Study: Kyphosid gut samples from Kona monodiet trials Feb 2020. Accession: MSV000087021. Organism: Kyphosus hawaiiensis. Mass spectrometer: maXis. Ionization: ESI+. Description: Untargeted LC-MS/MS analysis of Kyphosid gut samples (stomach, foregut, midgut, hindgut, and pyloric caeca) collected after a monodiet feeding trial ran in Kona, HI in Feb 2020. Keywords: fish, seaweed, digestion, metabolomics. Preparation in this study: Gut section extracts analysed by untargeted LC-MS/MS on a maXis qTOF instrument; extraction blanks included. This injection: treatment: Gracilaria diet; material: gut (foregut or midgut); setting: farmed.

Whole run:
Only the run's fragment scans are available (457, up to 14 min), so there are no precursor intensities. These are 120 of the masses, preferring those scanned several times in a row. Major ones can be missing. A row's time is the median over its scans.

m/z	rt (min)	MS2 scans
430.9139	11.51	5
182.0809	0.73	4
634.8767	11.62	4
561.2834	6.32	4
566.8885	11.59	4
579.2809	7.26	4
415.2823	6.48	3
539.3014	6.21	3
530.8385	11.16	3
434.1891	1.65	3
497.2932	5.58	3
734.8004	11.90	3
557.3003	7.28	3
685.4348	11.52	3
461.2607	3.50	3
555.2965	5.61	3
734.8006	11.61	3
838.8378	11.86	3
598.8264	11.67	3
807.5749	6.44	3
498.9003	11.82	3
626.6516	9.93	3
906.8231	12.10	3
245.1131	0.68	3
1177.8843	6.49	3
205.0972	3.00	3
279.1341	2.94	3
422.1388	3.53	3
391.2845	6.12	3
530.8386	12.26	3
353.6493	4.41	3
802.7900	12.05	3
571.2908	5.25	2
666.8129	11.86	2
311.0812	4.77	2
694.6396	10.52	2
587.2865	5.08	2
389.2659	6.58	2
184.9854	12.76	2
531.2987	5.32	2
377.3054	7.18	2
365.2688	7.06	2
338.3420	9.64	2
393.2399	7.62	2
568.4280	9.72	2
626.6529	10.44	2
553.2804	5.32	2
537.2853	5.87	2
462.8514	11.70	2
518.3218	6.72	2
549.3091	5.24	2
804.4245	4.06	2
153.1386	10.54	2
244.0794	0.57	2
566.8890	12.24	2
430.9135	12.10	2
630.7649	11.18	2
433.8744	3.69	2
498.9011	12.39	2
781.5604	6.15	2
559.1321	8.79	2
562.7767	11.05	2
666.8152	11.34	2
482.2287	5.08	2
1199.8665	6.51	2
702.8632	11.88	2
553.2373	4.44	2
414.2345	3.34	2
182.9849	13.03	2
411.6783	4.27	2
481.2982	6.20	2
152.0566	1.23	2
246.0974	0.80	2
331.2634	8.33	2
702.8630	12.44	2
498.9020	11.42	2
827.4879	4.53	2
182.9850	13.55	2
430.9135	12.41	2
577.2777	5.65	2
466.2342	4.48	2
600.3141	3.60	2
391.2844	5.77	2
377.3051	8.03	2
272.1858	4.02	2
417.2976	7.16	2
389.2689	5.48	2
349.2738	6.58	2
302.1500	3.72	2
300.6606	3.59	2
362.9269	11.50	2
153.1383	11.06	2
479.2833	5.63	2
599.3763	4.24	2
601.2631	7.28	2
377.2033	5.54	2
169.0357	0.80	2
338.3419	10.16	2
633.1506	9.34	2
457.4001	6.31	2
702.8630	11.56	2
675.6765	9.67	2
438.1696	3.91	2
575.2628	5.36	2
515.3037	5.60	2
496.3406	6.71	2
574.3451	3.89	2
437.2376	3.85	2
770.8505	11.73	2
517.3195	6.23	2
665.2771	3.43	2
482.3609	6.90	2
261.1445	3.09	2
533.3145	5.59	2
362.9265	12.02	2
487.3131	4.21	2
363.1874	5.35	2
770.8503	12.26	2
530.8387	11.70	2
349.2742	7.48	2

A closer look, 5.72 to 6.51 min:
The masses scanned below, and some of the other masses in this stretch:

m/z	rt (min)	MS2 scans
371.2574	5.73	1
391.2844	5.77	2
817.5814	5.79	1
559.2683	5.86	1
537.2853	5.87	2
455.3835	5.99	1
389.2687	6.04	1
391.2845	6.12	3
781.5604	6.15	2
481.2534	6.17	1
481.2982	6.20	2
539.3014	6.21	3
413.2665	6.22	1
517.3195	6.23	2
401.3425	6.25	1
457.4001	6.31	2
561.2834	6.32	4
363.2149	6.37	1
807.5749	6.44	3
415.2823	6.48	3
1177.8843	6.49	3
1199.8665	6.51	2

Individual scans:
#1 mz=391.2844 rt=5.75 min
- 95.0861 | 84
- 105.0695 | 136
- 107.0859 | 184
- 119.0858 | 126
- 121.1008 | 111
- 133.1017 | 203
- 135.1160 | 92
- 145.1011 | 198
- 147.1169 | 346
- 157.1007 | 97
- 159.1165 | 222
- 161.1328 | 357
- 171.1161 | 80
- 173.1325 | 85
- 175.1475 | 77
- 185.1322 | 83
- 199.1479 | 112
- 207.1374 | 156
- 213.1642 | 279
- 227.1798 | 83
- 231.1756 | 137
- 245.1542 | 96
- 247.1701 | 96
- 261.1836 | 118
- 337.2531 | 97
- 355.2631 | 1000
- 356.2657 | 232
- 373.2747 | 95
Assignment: C24H40O5, seen as [M+H-H2O]+. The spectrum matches cholic acid, CC(CCC(=O)O)C1CCC2C3C(O)CC4CC(O)CCC4(C)C3CC(O)C12C (MSI level 2). Compound class: Steroids and steroid derivatives.
Peak formulas, by exact mass:
373.2747: C24H37O3+
355.2631: C24H35O2+
337.2531: C24H33O+
247.1701: C16H23O2+
245.1542: C16H21O2+
227.1798: C17H23+
213.1642: C16H21+
207.1374: C13H19O2+
199.1479: C15H19+
185.1322: C14H17+
175.1475: C13H19+
173.1325: C13H17+
171.1161: C13H15+
161.1328: C12H17+
159.1165: C12H15+
157.1007: C12H13+
147.1169: C11H15+
145.1011: C11H13+
135.1160: C10H15+
133.1017: C10H13+
121.1008: C9H13+
119.0858: C9H11+
107.0859: C8H11+
105.0695: C8H9+

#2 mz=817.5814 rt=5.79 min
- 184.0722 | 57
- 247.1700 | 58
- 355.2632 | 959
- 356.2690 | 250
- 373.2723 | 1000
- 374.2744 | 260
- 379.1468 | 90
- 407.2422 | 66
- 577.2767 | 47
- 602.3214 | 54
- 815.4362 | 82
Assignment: Comes out with scan 1, and the two masses fit one molecule, C24H40O5, as [M+H-H2O]+ there and [2M+H]+ here. The ion is then C48H81O10+.

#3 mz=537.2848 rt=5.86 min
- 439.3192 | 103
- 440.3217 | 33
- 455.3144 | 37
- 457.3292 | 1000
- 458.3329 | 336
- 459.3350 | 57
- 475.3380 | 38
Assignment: Likely formula C27H46O7S ([M+Na]+, ion C27H46NaO7S+). (p = 0.99). Likely class: Steroids and steroid derivatives.
Peak formulas, by exact mass:
457.3292: C27H46NaO4+
439.3192: C27H44NaO3+

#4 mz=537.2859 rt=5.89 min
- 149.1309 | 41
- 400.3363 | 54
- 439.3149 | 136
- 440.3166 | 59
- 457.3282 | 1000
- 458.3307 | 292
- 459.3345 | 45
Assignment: Likely formula C27H46O7S ([M+Na]+, ion C27H46NaO7S+). (p = 0.99). Likely class: Steroids and steroid derivatives.
Peak formulas, by exact mass:
457.3282: C27H46NaO4+

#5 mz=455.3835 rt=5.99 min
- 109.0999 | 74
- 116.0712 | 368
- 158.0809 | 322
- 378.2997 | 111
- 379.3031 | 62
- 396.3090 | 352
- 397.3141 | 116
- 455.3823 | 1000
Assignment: Ion formula C26H51N2O4+; adduct and structure open. (p = 1.00). Likely class: Carboxylic acids and derivatives.
Peak formulas, by exact mass:
455.3823: precursor
378.2997: C23H40NO3+
158.0809: C7H12NO3+
116.0712: C5H10NO2+

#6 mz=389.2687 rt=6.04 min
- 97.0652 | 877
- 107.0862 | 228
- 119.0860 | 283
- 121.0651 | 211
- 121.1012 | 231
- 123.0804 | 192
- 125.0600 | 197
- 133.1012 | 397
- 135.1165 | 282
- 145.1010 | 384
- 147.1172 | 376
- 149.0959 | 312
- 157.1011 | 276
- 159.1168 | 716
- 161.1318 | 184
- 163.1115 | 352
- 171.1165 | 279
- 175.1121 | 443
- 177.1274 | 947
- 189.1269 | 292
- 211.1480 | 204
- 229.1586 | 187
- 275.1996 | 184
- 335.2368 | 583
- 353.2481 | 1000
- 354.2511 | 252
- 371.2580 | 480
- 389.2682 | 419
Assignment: Ion formula C24H37O4+; adduct and structure open. (p = 1.00). Likely class: Steroids and steroid derivatives.
Peak formulas, by exact mass:
389.2682: precursor
371.2580: C24H35O3+
353.2481: C24H33O2+
335.2368: C24H31O+
229.1586: C16H21O+
211.1480: C16H19+
189.1269: C13H17O+
177.1274: C12H17O+
175.1121: C12H15O+
171.1165: C13H15+
163.1115: C11H15O+
161.1318: C12H17+
159.1168: C12H15+
157.1011: C12H13+
149.0959: C10H13O+
147.1172: C11H15+
145.1010: C11H13+
135.1165: C10H15+
133.1012: C10H13+
125.0600: C7H9O2+
123.0804: C8H11O+
121.1012: C9H13+
121.0651: C8H9O+
119.0860: C9H11+
107.0862: C8H11+
97.0652: C6H9O+

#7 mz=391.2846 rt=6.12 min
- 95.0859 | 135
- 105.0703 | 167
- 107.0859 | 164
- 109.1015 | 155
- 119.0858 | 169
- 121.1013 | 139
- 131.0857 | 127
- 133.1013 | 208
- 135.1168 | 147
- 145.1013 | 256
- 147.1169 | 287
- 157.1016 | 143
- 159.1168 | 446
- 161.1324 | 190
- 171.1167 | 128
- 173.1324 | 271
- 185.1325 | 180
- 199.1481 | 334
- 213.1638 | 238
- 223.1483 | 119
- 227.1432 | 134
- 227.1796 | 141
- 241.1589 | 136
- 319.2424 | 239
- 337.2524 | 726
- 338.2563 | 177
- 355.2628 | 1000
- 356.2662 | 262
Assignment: Ion formula C24H39O4+; adduct and structure open. (p = 1.00). Likely class: Steroids and steroid derivatives. Possibly formed in the source.
Peak formulas, by exact mass:
355.2628: C24H35O2+
337.2524: C24H33O+
319.2424: C24H31+
227.1796: C17H23+
213.1638: C16H21+
199.1481: C15H19+
185.1325: C14H17+
173.1324: C13H17+
171.1167: C13H15+
161.1324: C12H17+
159.1168: C12H15+
157.1016: C12H13+
147.1169: C11H15+
145.1013: C11H13+
135.1168: C10H15+
133.1013: C10H13+
131.0857: C10H11+
121.1013: C9H13+
119.0858: C9H11+
109.1015: C8H13+
107.0859: C8H11+
105.0703: C8H9+
95.0859: C7H11+

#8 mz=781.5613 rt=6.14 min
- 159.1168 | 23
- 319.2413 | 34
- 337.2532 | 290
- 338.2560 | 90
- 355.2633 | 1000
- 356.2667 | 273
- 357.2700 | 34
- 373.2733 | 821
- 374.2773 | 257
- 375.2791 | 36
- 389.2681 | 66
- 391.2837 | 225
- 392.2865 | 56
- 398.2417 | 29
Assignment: Ion formula C48H77O8+; adduct and structure open. (p = 1.00).
Peak formulas, by exact mass:
391.2837: C24H39O4+
389.2681: C24H37O4+
373.2733: C24H37O3+
355.2633: C24H35O2+
337.2532: C24H33O+

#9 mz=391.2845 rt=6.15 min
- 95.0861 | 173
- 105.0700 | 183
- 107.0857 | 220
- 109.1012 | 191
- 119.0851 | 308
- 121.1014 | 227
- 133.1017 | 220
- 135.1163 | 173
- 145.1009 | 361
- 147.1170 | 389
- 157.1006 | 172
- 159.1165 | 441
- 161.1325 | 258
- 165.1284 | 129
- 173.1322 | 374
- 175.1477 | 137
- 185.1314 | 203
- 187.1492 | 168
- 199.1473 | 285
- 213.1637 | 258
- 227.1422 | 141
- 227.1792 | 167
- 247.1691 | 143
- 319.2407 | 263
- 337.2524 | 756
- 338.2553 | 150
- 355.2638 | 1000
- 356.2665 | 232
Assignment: Ion formula C24H39O4+; adduct and structure open. (p = 1.00). Likely class: Steroids and steroid derivatives. Possibly formed in the source.
Peak formulas, by exact mass:
355.2638: C24H35O2+
337.2524: C24H33O+
247.1691: C16H23O2+
227.1792: C17H23+
213.1637: C16H21+
199.1473: C15H19+
187.1492: C14H19+
175.1477: C13H19+
173.1322: C13H17+
165.1284: C11H17O+
161.1325: C12H17+
159.1165: C12H15+
157.1006: C12H13+
147.1170: C11H15+
145.1009: C11H13+
135.1163: C10H15+
133.1017: C10H13+
121.1014: C9H13+
119.0851: C9H11+
109.1012: C8H13+
107.0857: C8H11+
105.0700: C8H9+
95.0861: C7H11+

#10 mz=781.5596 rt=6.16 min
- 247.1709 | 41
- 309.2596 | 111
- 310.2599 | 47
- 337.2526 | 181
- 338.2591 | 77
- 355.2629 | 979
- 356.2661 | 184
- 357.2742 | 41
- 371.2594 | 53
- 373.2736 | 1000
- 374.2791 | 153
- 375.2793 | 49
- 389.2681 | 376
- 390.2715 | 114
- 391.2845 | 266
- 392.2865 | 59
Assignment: Ion formula C48H77O8+; adduct and structure open. (p = 1.00). Likely class: Steroids and steroid derivatives.
Peak formulas, by exact mass:
391.2845: C24H39O4+
389.2681: C24H37O4+
373.2736: C24H37O3+
371.2594: C24H35O3+
355.2629: C24H35O2+
337.2526: C24H33O+

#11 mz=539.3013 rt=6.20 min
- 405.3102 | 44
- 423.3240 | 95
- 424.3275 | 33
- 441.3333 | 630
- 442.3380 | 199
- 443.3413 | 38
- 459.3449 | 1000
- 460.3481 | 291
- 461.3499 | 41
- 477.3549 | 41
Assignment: Likely formula C27H48O7S ([M+Na]+, ion C27H48NaO7S+). (p = 0.91). Likely class: Steroids and steroid derivatives. A better scan would help confirm this.
Peak formulas, by exact mass:
459.3449: C27H48NaO4+
441.3333: C27H46NaO3+

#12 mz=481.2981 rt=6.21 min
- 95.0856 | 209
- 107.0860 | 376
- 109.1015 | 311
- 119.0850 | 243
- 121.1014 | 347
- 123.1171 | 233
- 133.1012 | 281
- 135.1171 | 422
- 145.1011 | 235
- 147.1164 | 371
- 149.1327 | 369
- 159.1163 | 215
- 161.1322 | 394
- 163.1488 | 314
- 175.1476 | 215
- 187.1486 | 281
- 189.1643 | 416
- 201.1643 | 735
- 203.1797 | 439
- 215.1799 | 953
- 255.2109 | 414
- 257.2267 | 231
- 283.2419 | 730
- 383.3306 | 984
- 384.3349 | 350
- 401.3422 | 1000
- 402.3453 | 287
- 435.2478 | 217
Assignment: Best ion formula, uncertain: C27H45O5S+. (p = 0.67).
Peak formulas, by exact mass:
401.3422: C27H45O2+
383.3306: C27H43O+
283.2419: C21H31+
257.2267: C19H29+
255.2109: C19H27+
215.1799: C16H23+
203.1797: C15H23+
201.1643: C15H21+
189.1643: C14H21+
187.1486: C14H19+
175.1476: C13H19+
163.1488: C12H19+
161.1322: C12H17+
159.1163: C12H15+
149.1327: C11H17+
147.1164: C11H15+
145.1011: C11H13+
135.1171: C10H15+
133.1012: C10H13+
123.1171: C9H15+
121.1014: C9H13+
119.0850: C9H11+
109.1015: C8H13+
107.0860: C8H11+
95.0856: C7H11+

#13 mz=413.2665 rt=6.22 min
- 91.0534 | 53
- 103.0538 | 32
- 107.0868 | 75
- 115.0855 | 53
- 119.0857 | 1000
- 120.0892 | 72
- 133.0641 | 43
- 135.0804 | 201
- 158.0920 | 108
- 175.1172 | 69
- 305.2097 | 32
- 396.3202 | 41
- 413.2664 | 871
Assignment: [M+Na]+ of C24H38O4; a weak lead is 7alpha-hydroxy-3-oxo-5beta-cholan-24-oate, CC(CCC(=O)O)C1CCC2C3C(O)CC4CC(=O)CCC4(C)C3CCC12C or something close to it. (p = 0.55).
Peak formulas, by exact mass:
413.2664: precursor
135.0804: C9H11O+
133.0641: C9H9O+
119.0857: C9H11+
91.0534: C7H7+
Chance of each structure for C24H38O4 [M+Na]+:
7alpha-hydroxy-3-oxo-5beta-cholan-24-oate, CC(CCC(=O)O)C1CCC2C3C(O)CC4CC(=O)CCC4(C)C3CCC12C 0.26
CC(CCC(=O)O)C1CCC2C3CC(=O)C4CC(O)CCC4(C)C3CCC12C 0.17
Apocholic acid, CC(CCC(=O)O)C1CCC2=C3CCC4CC(O)CCC4(C)C3CC(O)C21C 0.13
3beta-Hydroxy-11-oxo-5beta-cholan-24-oic Acid, CC(CCC(=O)O)C1CCC2C3CCC4CC(O)CCC4(C)C3C(=O)CC12C 0.07
none of these 0.37

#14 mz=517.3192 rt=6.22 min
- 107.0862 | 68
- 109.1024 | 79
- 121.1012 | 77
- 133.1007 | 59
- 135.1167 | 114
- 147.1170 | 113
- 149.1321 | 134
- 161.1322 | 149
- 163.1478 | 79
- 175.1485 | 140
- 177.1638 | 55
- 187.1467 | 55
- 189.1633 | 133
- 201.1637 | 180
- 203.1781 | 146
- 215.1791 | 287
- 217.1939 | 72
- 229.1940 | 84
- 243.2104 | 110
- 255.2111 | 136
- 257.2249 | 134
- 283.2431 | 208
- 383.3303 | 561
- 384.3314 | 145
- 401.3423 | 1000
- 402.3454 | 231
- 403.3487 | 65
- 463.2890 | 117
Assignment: Appears at about the same time as scan 11, and the two masses fit one molecule, C27H48O7S, as [M+Na]+ there and [M+H]+ here. So this ion is probably C27H49O7S+.

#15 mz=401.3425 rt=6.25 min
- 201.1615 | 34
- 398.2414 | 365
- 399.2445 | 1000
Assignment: Best ion formula, uncertain: C27H45O2+. A better scan would help confirm this. Much of the strong signal is not assigned to this ion.

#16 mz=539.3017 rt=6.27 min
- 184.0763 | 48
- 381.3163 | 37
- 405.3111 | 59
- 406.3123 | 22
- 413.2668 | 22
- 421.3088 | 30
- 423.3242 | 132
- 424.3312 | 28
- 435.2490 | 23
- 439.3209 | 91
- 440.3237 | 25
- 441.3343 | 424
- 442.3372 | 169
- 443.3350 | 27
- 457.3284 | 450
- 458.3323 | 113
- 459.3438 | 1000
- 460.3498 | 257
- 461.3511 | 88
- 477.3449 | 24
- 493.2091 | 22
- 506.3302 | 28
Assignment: Likely formula C27H48O7S ([M+Na]+, ion C27H48NaO7S+). (p = 0.99). Likely class: Steroids and steroid derivatives.
Peak formulas, by exact mass:
459.3438: C27H48NaO4+
457.3284: C27H46NaO4+
441.3343: C27H46NaO3+
439.3209: C24H48NaO3S+

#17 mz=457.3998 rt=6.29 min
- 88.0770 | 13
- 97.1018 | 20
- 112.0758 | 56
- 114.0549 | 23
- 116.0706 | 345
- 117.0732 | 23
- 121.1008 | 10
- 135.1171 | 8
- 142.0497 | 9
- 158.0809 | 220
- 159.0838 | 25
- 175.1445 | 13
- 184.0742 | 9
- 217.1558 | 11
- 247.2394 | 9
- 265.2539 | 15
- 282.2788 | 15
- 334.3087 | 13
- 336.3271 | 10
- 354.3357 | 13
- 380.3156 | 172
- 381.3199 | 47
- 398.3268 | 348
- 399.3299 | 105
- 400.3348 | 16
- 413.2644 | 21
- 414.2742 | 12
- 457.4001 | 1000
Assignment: Mass differences fit C3H9N to 398.3268. Ranked ion formulas (unconfirmed): C26H53N2O4+ 0.58. If right, neutral C26H52N2O4, [M+H]+. If C26H53N2O4+: fragment formulas: 398.3268 C23H44NO4+, 380.3156 C23H42NO3+, 282.2788 C18H36NO+, 158.0809 C7H12NO3+, 116.0706 C5H10NO2+, 114.0549 C5H8NO2+, 112.0758 C6H10NO+, 97.1018 C7H13+.

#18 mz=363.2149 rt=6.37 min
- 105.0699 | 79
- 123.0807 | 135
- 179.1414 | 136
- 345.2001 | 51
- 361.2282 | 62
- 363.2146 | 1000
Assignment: Best ion formula, uncertain: C19H32NaO5+. A better scan would help confirm this. (p = 0.63).
Peak formulas, by exact mass:
363.2146: precursor
179.1414: C10H20NaO+
123.0807: C8H11O+
105.0699: C8H9+

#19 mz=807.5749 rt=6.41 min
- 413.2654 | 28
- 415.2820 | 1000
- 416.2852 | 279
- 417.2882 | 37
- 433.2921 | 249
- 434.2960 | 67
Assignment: Ion formula C48H80NaO8+; adduct and structure open. (p = 1.00). Likely class: Steroids and steroid derivatives.
Peak formulas, by exact mass:
433.2921: C24H42NaO5+
415.2820: C24H40NaO4+

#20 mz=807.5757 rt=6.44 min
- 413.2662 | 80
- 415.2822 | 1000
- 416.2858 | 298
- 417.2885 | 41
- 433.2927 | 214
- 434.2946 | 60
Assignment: Ion formula C48H80NaO8+; adduct and structure open. (p = 1.00). Likely class: Steroids and steroid derivatives.
Peak formulas, by exact mass:
433.2927: C24H42NaO5+
415.2822: C24H40NaO4+
413.2662: C24H38NaO4+

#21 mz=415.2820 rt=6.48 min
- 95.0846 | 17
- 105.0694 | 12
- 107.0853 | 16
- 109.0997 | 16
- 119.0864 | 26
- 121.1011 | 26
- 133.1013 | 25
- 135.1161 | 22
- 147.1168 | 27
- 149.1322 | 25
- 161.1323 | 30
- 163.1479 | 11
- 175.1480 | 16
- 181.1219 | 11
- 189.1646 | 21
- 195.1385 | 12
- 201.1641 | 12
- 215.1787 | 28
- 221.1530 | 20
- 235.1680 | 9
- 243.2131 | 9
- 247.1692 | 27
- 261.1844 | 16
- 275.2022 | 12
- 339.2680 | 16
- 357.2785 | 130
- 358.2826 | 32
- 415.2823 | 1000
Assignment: Ion formula C24H40NaO4+; adduct and structure open. Possibly formed in the source. (p = 1.00).
Peak formulas, by exact mass:
415.2823: precursor
357.2785: C24H37O2+
339.2680: C24H35O+
261.1844: C17H25O2+
247.1692: C16H23O2+
221.1530: C14H21O2+
215.1787: C16H23+
201.1641: C15H21+
195.1385: C12H19O2+
189.1646: C14H21+
181.1219: C11H17O2+
175.1480: C13H19+
163.1479: C12H19+
161.1323: C12H17+
149.1322: C11H17+
147.1168: C11H15+
135.1161: C10H15+
133.1013: C10H13+
121.1011: C9H13+
119.0864: C9H11+
107.0853: C8H11+
105.0694: C8H9+
95.0846: C7H11+

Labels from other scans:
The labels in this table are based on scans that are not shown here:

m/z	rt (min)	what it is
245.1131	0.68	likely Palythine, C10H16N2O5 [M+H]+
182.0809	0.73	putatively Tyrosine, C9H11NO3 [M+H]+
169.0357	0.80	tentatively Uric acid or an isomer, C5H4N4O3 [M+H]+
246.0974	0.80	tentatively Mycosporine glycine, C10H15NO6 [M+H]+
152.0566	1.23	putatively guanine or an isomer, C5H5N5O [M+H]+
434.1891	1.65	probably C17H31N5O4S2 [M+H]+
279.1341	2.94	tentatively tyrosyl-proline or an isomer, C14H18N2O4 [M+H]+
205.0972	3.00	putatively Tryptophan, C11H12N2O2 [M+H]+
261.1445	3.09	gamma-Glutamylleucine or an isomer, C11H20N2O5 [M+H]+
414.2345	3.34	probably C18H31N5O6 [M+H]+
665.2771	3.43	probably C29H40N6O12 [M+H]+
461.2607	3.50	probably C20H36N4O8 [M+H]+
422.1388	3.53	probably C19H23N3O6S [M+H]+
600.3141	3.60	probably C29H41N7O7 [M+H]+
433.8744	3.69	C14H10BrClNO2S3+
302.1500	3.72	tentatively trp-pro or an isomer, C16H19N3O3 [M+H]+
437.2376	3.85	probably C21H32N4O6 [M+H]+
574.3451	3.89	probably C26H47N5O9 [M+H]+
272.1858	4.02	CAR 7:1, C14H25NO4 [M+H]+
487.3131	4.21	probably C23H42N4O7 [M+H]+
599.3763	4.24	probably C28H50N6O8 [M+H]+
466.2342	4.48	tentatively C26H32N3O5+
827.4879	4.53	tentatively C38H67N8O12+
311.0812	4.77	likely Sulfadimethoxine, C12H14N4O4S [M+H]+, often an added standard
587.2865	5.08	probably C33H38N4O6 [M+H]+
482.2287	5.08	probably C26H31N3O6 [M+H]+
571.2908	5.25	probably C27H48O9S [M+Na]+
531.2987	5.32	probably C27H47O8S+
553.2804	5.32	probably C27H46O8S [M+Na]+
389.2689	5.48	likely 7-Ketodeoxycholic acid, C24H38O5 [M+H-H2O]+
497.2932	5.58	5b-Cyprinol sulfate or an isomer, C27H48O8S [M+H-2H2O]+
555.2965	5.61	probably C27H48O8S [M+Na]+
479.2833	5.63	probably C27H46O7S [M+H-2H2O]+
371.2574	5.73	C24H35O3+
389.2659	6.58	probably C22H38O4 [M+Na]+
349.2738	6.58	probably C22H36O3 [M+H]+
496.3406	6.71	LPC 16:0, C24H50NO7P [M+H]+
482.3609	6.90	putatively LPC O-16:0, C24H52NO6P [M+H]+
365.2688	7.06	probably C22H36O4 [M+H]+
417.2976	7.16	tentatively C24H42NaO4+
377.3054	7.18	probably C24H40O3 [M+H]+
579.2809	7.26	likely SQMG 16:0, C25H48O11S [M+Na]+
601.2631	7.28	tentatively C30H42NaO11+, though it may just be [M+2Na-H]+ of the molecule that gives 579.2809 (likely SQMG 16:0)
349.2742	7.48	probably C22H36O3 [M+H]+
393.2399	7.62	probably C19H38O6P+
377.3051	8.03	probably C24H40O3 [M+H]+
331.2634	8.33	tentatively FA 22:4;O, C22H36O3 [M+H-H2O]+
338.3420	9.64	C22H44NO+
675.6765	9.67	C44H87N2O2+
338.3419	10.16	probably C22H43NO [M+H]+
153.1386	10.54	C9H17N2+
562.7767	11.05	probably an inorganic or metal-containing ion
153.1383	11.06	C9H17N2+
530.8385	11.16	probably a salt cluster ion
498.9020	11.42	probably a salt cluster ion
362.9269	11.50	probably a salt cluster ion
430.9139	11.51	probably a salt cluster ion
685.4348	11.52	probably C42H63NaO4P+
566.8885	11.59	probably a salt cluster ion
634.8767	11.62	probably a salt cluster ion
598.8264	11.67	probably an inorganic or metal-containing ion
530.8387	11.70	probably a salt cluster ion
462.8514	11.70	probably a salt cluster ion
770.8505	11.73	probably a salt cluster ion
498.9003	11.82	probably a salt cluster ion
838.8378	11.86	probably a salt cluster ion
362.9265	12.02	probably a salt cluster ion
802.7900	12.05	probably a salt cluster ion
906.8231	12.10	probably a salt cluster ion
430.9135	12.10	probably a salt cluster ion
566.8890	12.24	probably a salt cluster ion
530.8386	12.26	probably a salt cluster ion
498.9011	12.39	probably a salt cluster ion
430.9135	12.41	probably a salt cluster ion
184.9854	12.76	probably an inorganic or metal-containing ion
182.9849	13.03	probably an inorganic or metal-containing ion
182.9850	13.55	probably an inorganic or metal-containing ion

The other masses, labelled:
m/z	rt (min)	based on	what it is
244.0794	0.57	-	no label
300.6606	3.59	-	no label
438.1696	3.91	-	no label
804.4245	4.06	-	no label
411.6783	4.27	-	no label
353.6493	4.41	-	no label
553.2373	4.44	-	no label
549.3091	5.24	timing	probably [M+H]+ of the molecule that gives 571.2908 (C27H48O9S)
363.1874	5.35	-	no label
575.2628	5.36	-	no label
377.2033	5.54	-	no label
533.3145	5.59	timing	probably [M+H]+ of the molecule that gives 497.2932 (5b-Cyprinol sulfate or an isomer)
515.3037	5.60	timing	probably [M+H-H2O]+ of the molecule that gives 497.2932 (5b-Cyprinol sulfate or an isomer)
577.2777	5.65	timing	probably [M+2Na-H]+ of the molecule that gives 555.2965 (C27H48O8S)
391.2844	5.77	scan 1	putatively cholic acid, C24H40O5 [M+H-H2O]+
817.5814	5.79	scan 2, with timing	probably [2M+H]+ of the molecule that gives 391.2844 (putatively cholic acid)
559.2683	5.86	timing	probably [M+2Na-H]+ of the molecule that gives 537.2853 (C27H46O7S)
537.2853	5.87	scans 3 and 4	probably C27H46O7S [M+Na]+
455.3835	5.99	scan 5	C26H51N2O4+
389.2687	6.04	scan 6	C24H37O4+
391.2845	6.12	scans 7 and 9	C24H39O4+
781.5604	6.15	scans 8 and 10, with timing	probably [2M+H]+ of the molecule that gives 413.2665 (tentatively 7alpha-hydroxy-3-oxo-5beta-cholan-24-oate or an isomer)
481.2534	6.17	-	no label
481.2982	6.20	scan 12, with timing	probably [M+H-2H2O]+ of the molecule that gives 517.3195 (C27H48O7S)
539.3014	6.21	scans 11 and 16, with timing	probably [M+Na]+ of the molecule that gives 517.3195 (C27H48O7S)
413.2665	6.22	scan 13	tentatively 7alpha-hydroxy-3-oxo-5beta-cholan-24-oate or an isomer, C24H38O4 [M+Na]+
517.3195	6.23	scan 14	probably C27H48O7S [M+H]+
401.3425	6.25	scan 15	tentatively C27H45O2+ (the spectrum may be mixed)
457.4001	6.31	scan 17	no label
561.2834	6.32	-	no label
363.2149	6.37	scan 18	tentatively C19H32NaO5+
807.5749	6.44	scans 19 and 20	C48H80NaO8+
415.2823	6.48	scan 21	C24H40NaO4+
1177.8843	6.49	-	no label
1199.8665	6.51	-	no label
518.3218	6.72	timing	probably [M+Na]+ of the molecule that gives 496.3406 (LPC 16:0)
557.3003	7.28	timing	probably [M+H]+ of the molecule that gives 579.2809 (likely SQMG 16:0)
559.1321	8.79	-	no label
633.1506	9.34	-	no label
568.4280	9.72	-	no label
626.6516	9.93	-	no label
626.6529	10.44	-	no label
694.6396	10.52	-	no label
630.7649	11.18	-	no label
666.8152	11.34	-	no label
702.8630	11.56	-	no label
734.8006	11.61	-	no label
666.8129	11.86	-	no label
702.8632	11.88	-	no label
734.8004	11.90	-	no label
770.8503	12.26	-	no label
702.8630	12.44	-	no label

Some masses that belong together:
- At 5.25 min, 2 masses probably come from one molecule, C27H48O9S: 571.2908 [M+Na]+ and 549.3091 [M+H]+.
- At 5.58 min, 3 masses probably come from one molecule, 5b-Cyprinol sulfate or an isomer (C27H48O8S): 497.2932 [M+H-2H2O]+, 533.3145 [M+H]+ and 515.3037 [M+H-H2O]+.
- At 5.61 min, 2 masses probably come from one molecule, C27H48O8S: 555.2965 [M+Na]+ and 577.2777 [M+2Na-H]+.
- At 5.77 min, 2 masses probably come from one molecule, putatively cholic acid (C24H40O5): 391.2844 [M+H-H2O]+ and 817.5814 [2M+H]+.
- At 5.87 min, 2 masses probably come from one molecule, C27H46O7S: 537.2853 [M+Na]+ and 559.2683 [M+2Na-H]+.
- At 6.22 min, 2 masses probably come from one molecule, tentatively 7alpha-hydroxy-3-oxo-5beta-cholan-24-oate or an isomer (C24H38O4): 413.2665 [M+Na]+ and 781.5604 [2M+H]+.
- At 6.23 min, 3 masses probably come from one molecule, C27H48O7S: 517.3195 [M+H]+, 539.3014 [M+Na]+ and 481.2982 [M+H-2H2O]+.
- At 6.71 min, 2 masses probably come from one molecule, LPC 16:0 (C24H50NO7P): 496.3406 [M+H]+ and 518.3218 [M+Na]+.
- At 7.26 min, 2 masses probably come from one molecule, likely SQMG 16:0 (C25H48O11S): 579.2809 [M+Na]+ and 557.3003 [M+H]+.